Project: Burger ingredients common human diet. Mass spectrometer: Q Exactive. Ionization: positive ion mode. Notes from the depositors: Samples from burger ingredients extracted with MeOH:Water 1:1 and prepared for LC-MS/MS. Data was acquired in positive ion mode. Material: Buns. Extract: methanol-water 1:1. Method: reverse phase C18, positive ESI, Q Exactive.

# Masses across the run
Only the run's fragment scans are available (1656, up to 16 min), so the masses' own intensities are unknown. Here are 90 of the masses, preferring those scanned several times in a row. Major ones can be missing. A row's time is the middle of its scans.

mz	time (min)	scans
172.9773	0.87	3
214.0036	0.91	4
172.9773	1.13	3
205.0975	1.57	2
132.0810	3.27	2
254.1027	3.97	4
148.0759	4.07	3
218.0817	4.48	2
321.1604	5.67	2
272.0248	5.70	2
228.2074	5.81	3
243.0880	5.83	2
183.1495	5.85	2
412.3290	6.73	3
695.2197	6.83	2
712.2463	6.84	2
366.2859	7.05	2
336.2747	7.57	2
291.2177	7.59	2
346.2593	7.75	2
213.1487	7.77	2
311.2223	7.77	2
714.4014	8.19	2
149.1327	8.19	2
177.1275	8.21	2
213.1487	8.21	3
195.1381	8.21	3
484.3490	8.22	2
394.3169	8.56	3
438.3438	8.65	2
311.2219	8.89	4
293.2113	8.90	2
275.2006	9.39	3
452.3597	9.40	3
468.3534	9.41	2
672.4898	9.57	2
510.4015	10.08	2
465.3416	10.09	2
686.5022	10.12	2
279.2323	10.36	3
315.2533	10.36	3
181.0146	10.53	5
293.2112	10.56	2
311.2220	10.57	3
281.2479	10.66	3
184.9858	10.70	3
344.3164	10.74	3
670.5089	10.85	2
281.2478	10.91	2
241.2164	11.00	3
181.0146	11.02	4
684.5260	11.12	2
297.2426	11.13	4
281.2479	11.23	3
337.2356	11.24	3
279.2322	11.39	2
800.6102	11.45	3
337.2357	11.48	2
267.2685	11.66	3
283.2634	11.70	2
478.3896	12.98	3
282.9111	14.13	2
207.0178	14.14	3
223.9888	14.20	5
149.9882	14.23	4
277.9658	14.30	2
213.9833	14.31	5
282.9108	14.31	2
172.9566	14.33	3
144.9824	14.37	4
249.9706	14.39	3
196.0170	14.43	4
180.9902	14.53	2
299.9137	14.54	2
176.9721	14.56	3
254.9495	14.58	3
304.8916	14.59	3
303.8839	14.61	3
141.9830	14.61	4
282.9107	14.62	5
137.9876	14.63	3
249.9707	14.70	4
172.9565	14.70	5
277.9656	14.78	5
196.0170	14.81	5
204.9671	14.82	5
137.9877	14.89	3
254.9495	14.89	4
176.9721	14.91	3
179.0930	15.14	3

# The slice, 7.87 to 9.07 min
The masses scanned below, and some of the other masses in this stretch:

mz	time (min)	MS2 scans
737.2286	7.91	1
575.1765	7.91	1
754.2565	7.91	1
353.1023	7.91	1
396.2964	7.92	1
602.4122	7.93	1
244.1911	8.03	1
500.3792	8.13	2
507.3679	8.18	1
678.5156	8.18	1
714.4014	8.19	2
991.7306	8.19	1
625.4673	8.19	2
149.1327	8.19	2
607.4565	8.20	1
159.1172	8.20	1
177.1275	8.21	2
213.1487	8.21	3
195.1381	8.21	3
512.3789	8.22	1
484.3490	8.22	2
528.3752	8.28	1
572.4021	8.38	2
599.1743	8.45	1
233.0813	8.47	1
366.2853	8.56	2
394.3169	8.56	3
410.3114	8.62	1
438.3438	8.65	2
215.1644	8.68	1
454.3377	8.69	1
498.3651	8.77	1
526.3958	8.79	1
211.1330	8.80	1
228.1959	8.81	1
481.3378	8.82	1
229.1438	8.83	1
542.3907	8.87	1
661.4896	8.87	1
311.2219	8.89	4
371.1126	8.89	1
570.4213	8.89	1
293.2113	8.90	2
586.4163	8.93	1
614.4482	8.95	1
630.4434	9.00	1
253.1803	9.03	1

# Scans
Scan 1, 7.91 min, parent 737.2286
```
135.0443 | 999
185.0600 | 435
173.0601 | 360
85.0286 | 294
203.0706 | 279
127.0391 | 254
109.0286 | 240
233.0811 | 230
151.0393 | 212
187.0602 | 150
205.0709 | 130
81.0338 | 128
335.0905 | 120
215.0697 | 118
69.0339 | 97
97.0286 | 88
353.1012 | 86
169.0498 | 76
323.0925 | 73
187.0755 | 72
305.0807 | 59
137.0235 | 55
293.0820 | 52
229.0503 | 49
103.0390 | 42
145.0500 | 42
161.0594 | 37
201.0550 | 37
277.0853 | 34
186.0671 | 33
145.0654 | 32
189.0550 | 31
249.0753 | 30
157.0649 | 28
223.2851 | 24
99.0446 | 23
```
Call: Ion formula C34H41O18+; adduct and structure open. Confidence 0.99. Class: Lignan glycosides.

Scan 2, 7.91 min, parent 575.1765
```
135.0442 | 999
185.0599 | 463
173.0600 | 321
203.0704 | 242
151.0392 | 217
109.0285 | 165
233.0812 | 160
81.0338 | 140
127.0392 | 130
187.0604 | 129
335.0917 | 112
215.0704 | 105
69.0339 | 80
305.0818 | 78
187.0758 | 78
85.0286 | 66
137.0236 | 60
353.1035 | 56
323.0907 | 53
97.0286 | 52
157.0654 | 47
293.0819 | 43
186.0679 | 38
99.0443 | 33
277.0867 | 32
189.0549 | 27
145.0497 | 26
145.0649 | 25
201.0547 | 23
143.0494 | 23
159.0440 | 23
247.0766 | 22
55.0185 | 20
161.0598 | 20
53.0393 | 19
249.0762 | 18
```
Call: Ion formula C28H31O13+; adduct and structure open. Confidence 0.93. Class: Lignan glycosides.

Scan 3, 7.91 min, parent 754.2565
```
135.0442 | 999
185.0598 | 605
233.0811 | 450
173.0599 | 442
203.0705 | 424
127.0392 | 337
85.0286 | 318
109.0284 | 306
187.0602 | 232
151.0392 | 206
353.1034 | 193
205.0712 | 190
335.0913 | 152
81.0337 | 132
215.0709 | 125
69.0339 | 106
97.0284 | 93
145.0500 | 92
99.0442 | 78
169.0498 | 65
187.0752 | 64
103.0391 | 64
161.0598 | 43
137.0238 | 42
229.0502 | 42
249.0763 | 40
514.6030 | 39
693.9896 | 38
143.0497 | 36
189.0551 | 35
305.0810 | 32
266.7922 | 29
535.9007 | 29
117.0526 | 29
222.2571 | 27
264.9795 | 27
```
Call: Assigned product ions: 233.0811 C13H13O4+, 185.0598 C12H9O2+, 173.0599 C11H9O2+, 135.0442 C8H7O2+. Ion C34H44NO18+, likely [M+NH4]+ of C34H40O18; structure open. Confidence 0.99. Class: Lignan glycosides.

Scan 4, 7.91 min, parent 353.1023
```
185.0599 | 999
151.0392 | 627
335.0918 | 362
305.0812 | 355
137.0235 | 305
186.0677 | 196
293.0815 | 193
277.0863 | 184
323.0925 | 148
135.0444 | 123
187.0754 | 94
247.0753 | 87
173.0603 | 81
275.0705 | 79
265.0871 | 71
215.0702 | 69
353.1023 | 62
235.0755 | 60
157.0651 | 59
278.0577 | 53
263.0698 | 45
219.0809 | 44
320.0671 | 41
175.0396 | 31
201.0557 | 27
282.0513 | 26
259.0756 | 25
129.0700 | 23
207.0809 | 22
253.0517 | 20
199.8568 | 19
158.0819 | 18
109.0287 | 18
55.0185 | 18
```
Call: Level 3: related to the [M+H-H2O]+ ion of Sesamin, c1cc2c(cc1C1OCC3C(c4ccc5c(c4)OCO5)OCC13)OCO2, with +O (+15.9949 Da). Ion formula C20H17O6+. The link is tentative.

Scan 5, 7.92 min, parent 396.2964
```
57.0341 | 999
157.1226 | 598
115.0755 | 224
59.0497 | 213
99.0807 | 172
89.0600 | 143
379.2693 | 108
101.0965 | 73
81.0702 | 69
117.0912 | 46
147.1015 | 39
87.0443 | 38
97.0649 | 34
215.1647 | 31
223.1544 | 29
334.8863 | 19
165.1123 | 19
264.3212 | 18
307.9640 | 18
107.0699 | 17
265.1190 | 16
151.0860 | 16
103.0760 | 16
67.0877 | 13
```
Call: Ion C19H42NO7+, likely [M+NH4]+ of C19H38O7; structure open. Confidence 0.98. Class: Organooxygen compounds.
Possible structures for C19H38O7 [M+NH4]+ (probability):
- C=CCOCC(C)OCC(C)OCC(C)OCC(C)OCCOCCO (in silico) (0.11)
- C=CCOCC(C)OCC(C)OCC(C)OCC(C)OCC(O)COC (in silico) (0.08)
- none of these (0.81)

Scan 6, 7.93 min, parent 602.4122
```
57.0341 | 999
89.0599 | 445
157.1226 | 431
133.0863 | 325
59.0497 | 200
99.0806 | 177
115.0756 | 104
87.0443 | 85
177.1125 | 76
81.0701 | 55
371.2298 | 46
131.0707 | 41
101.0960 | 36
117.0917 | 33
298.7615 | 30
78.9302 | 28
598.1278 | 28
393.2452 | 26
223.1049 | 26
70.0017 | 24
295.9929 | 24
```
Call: Fragment formulas: 157.1226 C9H17O2+, 133.0863 C6H13O3+, 89.0599 C4H9O2+, 57.0341 C3H5O+. Ion C28H60NO12+, likely [M+NH4]+ of C28H56O12; structure open. Confidence 0.99.
Possible structures for C28H56O12 [M+NH4]+ (probability):
- C=CCOCC(C)OCC(C)OCC(C)OCCOCCOCCOCCOCCOCCOCCOCCO (in silico) (0.16)
- none of these (0.84)

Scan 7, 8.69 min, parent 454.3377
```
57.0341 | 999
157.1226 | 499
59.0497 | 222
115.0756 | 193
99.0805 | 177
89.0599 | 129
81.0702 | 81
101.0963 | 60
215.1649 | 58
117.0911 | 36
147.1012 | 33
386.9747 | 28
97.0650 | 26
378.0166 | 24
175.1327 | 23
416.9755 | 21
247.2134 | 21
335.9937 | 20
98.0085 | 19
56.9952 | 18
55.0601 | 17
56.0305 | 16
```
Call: Ion C22H48NO8+, likely [M+NH4]+ of C22H44O8; structure open. Confidence 0.92. Class: Organooxygen compounds.

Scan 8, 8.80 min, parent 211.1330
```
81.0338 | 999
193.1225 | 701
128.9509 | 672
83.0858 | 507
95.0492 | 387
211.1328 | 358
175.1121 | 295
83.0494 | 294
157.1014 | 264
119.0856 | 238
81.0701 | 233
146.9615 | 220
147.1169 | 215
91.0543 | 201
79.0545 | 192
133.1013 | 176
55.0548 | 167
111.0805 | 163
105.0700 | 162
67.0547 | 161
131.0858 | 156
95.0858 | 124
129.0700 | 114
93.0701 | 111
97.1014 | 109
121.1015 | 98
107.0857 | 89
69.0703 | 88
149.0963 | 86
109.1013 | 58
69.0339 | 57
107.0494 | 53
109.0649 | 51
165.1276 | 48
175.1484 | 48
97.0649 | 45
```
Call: Fragments: 193.1225 C12H17O2+, 95.0492 C6H7O+, 83.0858 C6H11+, 81.0338 C5H5O+. Ion formula C12H19O3+; adduct and structure open. Confidence 1.00.

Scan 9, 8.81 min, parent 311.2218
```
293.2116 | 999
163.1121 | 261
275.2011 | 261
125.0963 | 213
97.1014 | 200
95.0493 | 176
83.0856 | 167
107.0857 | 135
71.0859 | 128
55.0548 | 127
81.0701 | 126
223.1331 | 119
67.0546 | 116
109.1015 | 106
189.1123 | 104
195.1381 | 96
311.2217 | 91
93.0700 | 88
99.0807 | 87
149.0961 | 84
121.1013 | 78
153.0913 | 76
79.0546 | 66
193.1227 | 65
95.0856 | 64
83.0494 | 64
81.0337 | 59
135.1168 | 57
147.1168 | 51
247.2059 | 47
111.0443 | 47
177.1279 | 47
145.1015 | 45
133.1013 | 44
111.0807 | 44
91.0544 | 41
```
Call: Ion formula C18H31O4+; adduct and structure open. Confidence 1.00.

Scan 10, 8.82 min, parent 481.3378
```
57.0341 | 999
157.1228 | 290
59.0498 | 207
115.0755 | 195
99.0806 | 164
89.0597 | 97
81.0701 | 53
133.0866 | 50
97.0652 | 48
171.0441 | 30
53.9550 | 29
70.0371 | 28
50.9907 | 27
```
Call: Assigned product ions: 157.1228 C9H17O2+, 115.0755 C6H11O2+, 59.0498 C3H7O+, 57.0341 C3H5O+. Best ion formula, uncertain: C24H49O9+. Confidence 0.62.

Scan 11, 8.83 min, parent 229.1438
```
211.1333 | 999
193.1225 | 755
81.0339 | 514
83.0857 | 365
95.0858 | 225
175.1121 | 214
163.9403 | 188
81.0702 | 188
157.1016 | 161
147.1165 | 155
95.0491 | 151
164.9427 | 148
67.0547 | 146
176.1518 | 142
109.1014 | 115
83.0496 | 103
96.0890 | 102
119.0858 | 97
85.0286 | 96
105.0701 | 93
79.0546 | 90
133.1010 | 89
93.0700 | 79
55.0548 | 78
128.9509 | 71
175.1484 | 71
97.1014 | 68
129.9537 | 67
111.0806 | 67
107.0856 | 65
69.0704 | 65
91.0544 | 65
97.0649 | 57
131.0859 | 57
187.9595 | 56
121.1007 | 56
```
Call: Fragments: 211.1333 C12H19O3+, 193.1225 C12H17O2+, 81.0339 C5H5O+. Ion C12H21O4+, likely [M+H]+ of C12H20O4; structure open. Confidence 0.96.
Possible structures for C12H20O4 [M+H]+ (probability):
- 9,12-Dioxo-dodecanoic acid, O=CCCC(=O)CCCCCCCC(=O)O (0.18)
- 7-(3-hydroxy-6-oxabicyclo[3.1.0]hexan-2-yl)heptanoic acid, O=C(O)CCCCCCC1C(O)CC2OC21 (0.04)
- none of these (0.78)

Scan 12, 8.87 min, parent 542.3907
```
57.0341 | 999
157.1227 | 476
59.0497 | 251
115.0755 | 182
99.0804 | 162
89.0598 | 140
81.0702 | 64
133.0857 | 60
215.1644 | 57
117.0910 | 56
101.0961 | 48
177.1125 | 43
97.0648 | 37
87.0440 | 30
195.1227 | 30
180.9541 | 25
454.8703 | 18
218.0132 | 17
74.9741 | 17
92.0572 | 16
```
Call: Ion C26H56NO10+, likely [M+NH4]+ of C26H52O10; structure open. Confidence 0.97.
Possible structures for C26H52O10 [M+NH4]+ (probability):
- C=CCOCC(C)OCC(C)OCC(C)OCC(C)OCC(C)OCCOCCOCCOCCO (in silico) (0.16)
- C=CCOC(C)COC(C)COC(C)COC(C)COC(C)COCCOCCOCCOCCO (in silico) (0.03)
- none of these (0.81)

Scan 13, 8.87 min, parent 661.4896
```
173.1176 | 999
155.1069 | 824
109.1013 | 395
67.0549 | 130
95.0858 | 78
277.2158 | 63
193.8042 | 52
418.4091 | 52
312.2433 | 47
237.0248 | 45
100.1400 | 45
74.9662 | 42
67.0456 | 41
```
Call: Assigned ions: 173.1176 C9H17O3+, 155.1069 C9H15O2+, 109.1013 C8H13+. Ion formula C36H69O10+; adduct and structure open. Confidence 0.92.

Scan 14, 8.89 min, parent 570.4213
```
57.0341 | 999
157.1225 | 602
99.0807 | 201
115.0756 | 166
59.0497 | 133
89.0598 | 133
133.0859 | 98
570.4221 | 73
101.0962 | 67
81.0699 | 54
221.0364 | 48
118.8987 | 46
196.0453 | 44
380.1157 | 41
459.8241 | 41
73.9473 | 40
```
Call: Ion C28H60NO10+, likely [M+NH4]+ of C28H56O10; structure open. Confidence 0.92.

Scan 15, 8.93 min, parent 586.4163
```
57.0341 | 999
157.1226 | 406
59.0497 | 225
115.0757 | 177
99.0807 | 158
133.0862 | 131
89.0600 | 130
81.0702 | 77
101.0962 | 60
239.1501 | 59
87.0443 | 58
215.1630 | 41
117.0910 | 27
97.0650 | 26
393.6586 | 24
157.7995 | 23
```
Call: Ion C28H60NO11+, likely [M+NH4]+ of C28H56O11; structure open. Confidence 0.98. Class: Organooxygen compounds.
Possible structures for C28H56O11 [M+NH4]+ (probability):
- C=CCOCC(C)OCC(C)OCC(C)OCC(C)OCC(C)OCCOCCOCCOCCOCCO (in silico) (0.16)
- none of these (0.84)

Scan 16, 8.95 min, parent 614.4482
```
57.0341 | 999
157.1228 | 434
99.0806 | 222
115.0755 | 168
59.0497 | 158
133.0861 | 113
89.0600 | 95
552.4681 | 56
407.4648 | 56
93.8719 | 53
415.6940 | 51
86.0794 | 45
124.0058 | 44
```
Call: Ion C30H64NO11+, likely [M+NH4]+ of C30H60O11; structure open. Confidence 0.95.
Possible structures for C30H60O11 [M+NH4]+ (probability):
- C=CCOCC(C)OCC(C)OCC(C)OCC(C)OCC(C)OCC(C)OCC(C)OCCOCCOCCO (in silico) (0.07)
- CC(O)COC(C)COC(C)COC(C)COC(C)COC(C)COC(C)COC(C)COC(C)COCC1CO1 (in silico) (0.03)
- none of these (0.90)

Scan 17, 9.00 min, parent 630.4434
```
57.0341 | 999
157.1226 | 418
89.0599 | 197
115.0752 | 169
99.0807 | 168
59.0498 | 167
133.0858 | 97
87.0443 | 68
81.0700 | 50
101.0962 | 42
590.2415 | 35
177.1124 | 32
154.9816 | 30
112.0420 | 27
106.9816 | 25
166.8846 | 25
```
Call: Assigned ions: 157.1226 C9H17O2+, 115.0752 C6H11O2+, 89.0599 C4H9O2+, 57.0341 C3H5O+. Ion C30H64NO12+, likely [M+NH4]+ of C30H60O12; structure open. Confidence 0.97. Class: Organooxygen compounds.
Possible structures for C30H60O12 [M+NH4]+ (probability):
- C=CCOCC(C)OCC(C)OCC(C)OCC(C)OCC(C)OCCOCCOCCOCCOCCOCCO (in silico) (0.17)
- none of these (0.83)

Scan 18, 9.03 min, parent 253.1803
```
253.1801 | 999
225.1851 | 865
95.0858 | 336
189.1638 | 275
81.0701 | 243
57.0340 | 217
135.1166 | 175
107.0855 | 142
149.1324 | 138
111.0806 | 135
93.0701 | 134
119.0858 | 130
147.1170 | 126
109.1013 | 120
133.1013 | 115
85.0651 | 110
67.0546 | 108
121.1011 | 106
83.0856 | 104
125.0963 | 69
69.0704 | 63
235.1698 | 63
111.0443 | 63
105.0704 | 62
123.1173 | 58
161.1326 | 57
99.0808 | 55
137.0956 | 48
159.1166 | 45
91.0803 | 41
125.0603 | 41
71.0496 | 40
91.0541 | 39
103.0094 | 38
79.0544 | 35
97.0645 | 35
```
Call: Assigned product ions: 225.1851 C14H25O2+, 189.1638 C14H21+, 95.0858 C7H11+, 81.0701 C6H9+. Ion formula C15H25O3+; adduct and structure open. Confidence 1.00.

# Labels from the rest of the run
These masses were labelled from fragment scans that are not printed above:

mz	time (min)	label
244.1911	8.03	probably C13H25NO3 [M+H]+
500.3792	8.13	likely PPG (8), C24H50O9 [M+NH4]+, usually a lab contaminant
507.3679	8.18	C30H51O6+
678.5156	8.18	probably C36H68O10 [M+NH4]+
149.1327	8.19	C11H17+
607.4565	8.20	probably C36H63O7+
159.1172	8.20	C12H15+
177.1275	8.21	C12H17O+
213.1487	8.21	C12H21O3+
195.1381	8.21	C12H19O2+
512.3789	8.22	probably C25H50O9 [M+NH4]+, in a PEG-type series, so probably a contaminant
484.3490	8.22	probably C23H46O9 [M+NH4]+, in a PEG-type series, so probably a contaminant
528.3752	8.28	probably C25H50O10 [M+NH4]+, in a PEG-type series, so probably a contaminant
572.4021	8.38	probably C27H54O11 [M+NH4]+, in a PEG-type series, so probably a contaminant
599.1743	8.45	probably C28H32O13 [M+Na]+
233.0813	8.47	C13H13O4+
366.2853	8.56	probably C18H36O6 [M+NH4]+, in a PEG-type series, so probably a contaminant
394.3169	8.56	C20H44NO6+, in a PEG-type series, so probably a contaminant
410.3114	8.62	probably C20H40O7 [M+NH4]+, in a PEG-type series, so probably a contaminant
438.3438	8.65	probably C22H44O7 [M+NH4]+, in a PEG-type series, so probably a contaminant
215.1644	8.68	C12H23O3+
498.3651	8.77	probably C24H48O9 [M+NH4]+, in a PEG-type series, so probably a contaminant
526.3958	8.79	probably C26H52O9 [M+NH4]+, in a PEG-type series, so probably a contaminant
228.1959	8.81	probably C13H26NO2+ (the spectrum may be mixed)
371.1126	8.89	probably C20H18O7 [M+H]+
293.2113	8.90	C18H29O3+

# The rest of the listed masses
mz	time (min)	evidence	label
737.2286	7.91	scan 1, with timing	probably [M+H]+ of the molecule that gives 754.2565 (C34H40O18)
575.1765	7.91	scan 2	C28H31O13+
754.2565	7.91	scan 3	probably C34H40O18 [M+NH4]+
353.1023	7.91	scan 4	C20H17O6+
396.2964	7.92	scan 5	probably C19H38O7 [M+NH4]+, in a PEG-type series, so probably a contaminant
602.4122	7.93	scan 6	probably C28H56O12 [M+NH4]+, in a PEG-type series, so probably a contaminant
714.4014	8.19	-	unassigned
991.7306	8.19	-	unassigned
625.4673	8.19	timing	probably [M+H-2H2O]+ of the molecule that gives 678.5156 (C36H68O10)
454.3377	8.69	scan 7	probably C22H44O8 [M+NH4]+, in a PEG-type series, so probably a contaminant
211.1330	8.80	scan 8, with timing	probably [M+H-H2O]+ of the molecule that gives 229.1438 (C12H20O4)
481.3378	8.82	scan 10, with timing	probably [M+H]+ of the molecule that gives 498.3651 (C24H48O9), in a PEG-type series, so probably a contaminant
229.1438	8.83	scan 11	probably C12H20O4 [M+H]+
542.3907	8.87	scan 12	probably C26H52O10 [M+NH4]+, in a PEG-type series, so probably a contaminant
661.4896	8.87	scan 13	C36H69O10+
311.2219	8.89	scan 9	C18H31O4+
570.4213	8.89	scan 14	probably C28H56O10 [M+NH4]+, in a PEG-type series, so probably a contaminant
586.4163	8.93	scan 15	probably C28H56O11 [M+NH4]+, in a PEG-type series, so probably a contaminant
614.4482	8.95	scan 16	probably C30H60O11 [M+NH4]+, in a PEG-type series, so probably a contaminant
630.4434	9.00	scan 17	probably C30H60O12 [M+NH4]+, in a PEG-type series, so probably a contaminant
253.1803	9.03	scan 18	C15H25O3+

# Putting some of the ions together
- At 7.91 min, 2 masses probably come from one molecule, C34H40O18: 754.2565 [M+NH4]+ and 737.2286 [M+H]+.
- At 8.18 min, 2 masses probably come from one molecule, C36H68O10: 678.5156 [M+NH4]+ and 625.4673 [M+H-2H2O]+.
- At 8.77 min, 2 masses probably come from one molecule, C24H48O9, in a PEG-type series, so probably a contaminant: 498.3651 [M+NH4]+ and 481.3378 [M+H]+.
- At 8.83 min, 2 masses probably come from one molecule, C12H20O4: 229.1438 [M+H]+ and 211.1330 [M+H-H2O]+.